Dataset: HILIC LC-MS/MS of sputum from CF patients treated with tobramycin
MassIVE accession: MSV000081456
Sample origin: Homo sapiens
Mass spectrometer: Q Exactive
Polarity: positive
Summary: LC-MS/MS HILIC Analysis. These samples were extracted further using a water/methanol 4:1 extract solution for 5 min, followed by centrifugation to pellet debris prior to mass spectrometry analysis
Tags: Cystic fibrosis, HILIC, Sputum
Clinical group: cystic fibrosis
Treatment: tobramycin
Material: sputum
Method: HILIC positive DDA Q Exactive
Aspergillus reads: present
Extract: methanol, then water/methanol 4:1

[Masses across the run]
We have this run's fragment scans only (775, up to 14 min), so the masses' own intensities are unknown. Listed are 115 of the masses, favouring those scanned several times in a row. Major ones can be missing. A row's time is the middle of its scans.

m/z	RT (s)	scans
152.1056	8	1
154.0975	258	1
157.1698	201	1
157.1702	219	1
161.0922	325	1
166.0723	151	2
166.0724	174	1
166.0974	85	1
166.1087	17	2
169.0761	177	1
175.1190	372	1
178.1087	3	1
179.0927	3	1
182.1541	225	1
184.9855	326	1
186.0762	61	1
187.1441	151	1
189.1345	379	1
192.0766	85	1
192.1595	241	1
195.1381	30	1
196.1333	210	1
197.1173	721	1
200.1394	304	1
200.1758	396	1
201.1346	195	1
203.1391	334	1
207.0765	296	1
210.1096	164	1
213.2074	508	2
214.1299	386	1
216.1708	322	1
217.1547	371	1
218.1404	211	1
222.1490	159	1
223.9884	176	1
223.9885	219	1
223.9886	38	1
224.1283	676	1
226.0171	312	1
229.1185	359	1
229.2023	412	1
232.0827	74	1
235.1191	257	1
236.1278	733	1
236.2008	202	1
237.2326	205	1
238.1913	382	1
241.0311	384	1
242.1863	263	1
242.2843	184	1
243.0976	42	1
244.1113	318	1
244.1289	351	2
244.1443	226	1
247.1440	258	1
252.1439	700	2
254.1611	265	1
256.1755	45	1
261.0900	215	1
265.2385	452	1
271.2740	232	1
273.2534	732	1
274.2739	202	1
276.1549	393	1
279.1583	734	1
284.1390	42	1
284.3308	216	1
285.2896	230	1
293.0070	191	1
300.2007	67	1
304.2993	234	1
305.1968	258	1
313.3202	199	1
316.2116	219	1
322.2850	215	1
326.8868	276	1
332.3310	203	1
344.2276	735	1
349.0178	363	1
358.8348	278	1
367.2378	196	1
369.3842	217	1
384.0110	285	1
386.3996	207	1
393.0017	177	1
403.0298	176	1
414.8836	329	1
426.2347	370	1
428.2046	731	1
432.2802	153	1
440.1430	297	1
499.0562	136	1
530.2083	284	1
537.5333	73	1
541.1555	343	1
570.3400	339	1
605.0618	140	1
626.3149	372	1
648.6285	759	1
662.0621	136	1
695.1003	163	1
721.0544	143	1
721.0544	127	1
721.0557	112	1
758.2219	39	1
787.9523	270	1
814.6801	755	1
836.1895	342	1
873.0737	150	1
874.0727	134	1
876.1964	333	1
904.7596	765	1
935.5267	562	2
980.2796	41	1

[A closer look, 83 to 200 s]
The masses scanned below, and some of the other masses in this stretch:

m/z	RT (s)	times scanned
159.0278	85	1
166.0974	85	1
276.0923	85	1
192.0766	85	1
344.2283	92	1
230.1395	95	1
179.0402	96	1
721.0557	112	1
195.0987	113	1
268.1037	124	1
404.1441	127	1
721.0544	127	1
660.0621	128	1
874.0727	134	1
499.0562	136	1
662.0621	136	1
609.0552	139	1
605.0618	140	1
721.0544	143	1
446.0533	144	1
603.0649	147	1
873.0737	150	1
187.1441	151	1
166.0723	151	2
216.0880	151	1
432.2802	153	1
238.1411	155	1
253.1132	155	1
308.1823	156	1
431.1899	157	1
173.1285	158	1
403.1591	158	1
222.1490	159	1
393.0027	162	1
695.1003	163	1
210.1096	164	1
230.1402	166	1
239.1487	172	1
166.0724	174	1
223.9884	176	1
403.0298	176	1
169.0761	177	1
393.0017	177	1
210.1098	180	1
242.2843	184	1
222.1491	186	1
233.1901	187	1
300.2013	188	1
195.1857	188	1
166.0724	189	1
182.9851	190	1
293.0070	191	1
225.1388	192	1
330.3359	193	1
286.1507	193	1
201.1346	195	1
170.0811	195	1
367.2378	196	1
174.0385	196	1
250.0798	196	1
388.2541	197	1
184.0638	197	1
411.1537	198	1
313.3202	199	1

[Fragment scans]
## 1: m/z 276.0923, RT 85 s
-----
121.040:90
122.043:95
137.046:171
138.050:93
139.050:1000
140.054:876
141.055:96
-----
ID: Fragments with one fitting formula: 137.046 C5H5N4O+.

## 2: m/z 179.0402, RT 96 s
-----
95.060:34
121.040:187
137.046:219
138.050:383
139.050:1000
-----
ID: No confident match or formula.

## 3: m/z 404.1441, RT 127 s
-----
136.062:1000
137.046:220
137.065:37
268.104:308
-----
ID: Fragments with one fitting formula: 137.046 C5H5N4O+, 136.062 C5H6N5+. Possible markers: 136.062 (protonated adenine).

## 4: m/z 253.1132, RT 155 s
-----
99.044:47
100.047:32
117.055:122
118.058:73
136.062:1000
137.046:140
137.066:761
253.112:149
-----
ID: Fragments with one fitting formula: 137.046 C5H5N4O+.

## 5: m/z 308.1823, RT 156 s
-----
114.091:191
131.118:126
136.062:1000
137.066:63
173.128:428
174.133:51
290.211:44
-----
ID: Fragments with one fitting formula: 173.128 C8H17N2O2+, 136.062 C5H6N5+, 131.118 C6H15N2O+, 114.091 C6H12NO+. Possible markers: 136.062 (protonated adenine).

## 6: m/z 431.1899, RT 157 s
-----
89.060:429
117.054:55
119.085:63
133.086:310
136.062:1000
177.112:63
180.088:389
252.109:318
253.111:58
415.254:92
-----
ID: Fragments with one fitting formula: 136.062 C5H6N5+, 133.086 C6H13O3+, 119.085 C9H11+, 117.054 C5H9O3+, 89.060 C4H9O2+. Possible markers: 136.062 (protonated adenine), 133.086 (polyethylene glycol unit), 89.060 (polyethylene glycol unit).

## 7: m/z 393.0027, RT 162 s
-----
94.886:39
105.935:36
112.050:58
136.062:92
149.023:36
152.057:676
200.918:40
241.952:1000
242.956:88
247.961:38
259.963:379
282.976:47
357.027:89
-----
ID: Fragments with one fitting formula: 136.062 C5H6N5+, 112.050 C4H6N3O+.

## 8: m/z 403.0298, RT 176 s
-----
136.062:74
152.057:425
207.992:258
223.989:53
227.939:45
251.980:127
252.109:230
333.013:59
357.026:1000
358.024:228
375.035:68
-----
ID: Fragments with one fitting formula: 136.062 C5H6N5+. Formula candidates: C14H16ClN4O4S2+, score 0.09.

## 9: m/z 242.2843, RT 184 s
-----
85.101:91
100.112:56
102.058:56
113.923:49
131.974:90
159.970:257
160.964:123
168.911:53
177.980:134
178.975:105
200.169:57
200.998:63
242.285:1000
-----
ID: Fragment formulas: 100.112 C6H14N+, 85.101 C6H13+. Ion formula probably C16H36N+.

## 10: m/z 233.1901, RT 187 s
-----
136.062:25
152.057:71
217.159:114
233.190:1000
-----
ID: C16H25O+; most likely C16H24O as [M+H]+. No structure assigned.
Ranked candidates for C16H24O [M+H]+:
- 1-(2,6,6-Trimethyl-2-cyclohexen-1-yl)-1,6-heptadien-3-one, C=CCCC(=O)C=CC1C(C)=CCCC1(C)C, p=0.26
- 4-[(4-tert-butylphenyl)methyl]oxane, CC(C)(C)c1ccc(CC2CCOCC2)cc1, p=0.04
- something else, p=0.70

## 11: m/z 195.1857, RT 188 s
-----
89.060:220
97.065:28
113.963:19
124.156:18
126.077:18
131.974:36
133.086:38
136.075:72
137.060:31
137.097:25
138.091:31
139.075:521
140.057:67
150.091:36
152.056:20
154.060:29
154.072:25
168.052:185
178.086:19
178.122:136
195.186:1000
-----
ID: Unknown.

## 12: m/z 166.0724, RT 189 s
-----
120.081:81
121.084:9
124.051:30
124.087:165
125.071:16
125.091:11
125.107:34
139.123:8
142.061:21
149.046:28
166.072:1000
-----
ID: Neutral losses: NH3 to 149.046. Assigned product ions: 149.046 C6H5N4O+, 124.051 C5H6N3O+. Ion formula probably C6H8N5O+.

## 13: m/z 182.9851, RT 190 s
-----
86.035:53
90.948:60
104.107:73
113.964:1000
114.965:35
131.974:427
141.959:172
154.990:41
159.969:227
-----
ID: Likely inorganic or metal-containing ion.

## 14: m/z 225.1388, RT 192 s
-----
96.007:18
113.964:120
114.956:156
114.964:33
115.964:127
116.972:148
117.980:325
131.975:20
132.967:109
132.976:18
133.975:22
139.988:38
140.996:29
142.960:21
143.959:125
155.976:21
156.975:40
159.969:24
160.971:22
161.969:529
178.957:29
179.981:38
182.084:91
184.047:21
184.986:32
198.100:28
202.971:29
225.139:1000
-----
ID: Likely inorganic or metal-containing ion.

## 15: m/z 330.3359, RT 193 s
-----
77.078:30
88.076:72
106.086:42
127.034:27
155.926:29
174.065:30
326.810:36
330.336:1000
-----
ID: Ion formula probably C20H44NO2+.

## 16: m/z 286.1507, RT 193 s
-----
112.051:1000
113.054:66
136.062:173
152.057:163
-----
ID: Fragments with one fitting formula: 136.062 C5H6N5+, 112.051 C4H6N3O+. Possible markers: 136.062 (protonated adenine). Formula candidates: C11H20N5O4+, score 0.44.

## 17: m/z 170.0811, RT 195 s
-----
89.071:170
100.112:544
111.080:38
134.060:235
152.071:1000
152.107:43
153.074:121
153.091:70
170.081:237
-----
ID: Neutral losses: H2O to 152.071, 2 H2O to 134.060. Assigned product ions: 152.071 C8H10NO2+, 134.060 C8H8NO+. Tentatively pyridoxine, Cc1ncc(CO)c(CO)c1O (C8H11NO3, [M+H]+).
Ranked candidates for C8H11NO3 [M+H]+:
- pyridoxine, Cc1ncc(CO)c(CO)c1O, p=0.66
- something else, p=0.34

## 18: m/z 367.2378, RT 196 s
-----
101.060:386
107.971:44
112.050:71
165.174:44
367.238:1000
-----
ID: Ion formula probably C23H31N2O2+.

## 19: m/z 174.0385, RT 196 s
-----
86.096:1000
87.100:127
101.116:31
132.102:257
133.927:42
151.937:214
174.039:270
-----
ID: Unknown.

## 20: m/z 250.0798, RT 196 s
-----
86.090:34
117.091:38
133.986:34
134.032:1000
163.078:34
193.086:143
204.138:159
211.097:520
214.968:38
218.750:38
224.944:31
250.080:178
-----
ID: Tentatively Deoxycytidine, N=c1ccn(C2CC(O)C(CO)O2)c(O)n1 (C9H13N3O4, [M+Na]+).
Ranked candidates for C9H13N3O4 [M+Na]+:
- Deoxycytidine, N=c1ccn(C2CC(O)C(CO)O2)c(O)n1, p=0.61
- CC1OC(n2ccc(N)nc2=O)C(O)C1O, p=0.04
- something else, p=0.35

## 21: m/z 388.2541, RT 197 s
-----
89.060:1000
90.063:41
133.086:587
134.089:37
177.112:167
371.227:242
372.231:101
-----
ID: Neutral losses: NH3 to 371.227. Fragment formulas: 133.086 C6H13O3+, 89.060 C4H9O2+. Likely Octaethylene glycol, OCCOCCOCCOCCOCCOCCOCCOCCO (C16H34O9, [M+NH4]+). Class: Organooxygen compounds.
Ranked candidates for C16H34O9 [M+NH4]+:
- Octaethylene glycol, OCCOCCOCCOCCOCCOCCOCCOCCO, p=0.70
- something else, p=0.30

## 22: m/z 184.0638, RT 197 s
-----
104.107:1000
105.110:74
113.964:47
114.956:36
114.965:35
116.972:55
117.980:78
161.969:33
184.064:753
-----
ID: Neutral losses: SO3 to 104.107. Tentatively choline sulfate, C[N+](C)(C)CCOS(=O)(=O)[O-] (C5H13NO4S, [M+H]+).
Ranked candidates for C5H13NO4S [M+H]+:
- choline sulfate, C[N+](C)(C)CCOS(=O)(=O)[O-], p=0.63
- something else, p=0.37

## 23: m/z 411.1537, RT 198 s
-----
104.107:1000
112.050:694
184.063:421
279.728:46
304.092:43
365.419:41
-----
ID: Fragments with one fitting formula: 112.050 C4H6N3O+, 104.107 C5H14NO+. Possible markers: 104.107 (choline).

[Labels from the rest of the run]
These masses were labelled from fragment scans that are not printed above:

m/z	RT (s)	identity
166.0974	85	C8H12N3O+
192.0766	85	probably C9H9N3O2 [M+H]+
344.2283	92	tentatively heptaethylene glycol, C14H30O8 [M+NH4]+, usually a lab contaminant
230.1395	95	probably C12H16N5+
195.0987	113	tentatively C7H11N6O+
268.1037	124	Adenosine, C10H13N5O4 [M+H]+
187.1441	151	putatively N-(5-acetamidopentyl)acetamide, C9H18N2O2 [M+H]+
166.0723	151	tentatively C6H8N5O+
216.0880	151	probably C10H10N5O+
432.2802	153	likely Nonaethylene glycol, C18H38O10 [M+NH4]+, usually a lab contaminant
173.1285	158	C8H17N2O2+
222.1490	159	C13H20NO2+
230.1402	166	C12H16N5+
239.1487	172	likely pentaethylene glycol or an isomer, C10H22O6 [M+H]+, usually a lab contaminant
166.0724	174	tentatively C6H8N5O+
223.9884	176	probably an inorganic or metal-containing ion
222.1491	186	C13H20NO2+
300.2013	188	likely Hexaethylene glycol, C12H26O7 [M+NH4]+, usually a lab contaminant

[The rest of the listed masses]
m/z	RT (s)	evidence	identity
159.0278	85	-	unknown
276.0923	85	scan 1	unknown
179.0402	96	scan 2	unknown
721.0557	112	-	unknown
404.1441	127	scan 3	unknown
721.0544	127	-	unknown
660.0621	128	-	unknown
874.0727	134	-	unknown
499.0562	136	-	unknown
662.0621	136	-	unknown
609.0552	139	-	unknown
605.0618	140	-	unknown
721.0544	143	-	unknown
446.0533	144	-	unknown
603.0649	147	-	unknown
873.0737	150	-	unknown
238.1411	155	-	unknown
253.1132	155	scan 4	unknown
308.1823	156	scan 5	unknown
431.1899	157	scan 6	unknown
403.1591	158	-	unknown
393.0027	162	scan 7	unknown
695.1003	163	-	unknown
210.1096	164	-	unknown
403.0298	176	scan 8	unknown
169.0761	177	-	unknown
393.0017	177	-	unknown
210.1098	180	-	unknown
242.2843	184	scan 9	tentatively C16H36N+
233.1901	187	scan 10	probably C16H24O [M+H]+
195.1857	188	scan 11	unknown
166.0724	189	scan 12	tentatively C6H8N5O+
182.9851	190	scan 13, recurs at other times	probably an inorganic or metal-containing ion (perhaps background, or a peak's tail)
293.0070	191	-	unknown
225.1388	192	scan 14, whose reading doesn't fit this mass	unknown
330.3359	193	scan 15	tentatively C20H44NO2+
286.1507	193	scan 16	unknown
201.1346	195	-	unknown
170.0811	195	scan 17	tentatively pyridoxine, C8H11NO3 [M+H]+
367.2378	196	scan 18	tentatively C23H31N2O2+
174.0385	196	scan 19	unknown
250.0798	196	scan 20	tentatively Deoxycytidine, C9H13N3O4 [M+Na]+
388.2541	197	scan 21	likely Octaethylene glycol, C16H34O9 [M+NH4]+, usually a lab contaminant
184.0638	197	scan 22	tentatively choline sulfate, C5H13NO4S [M+H]+
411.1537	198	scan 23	unknown
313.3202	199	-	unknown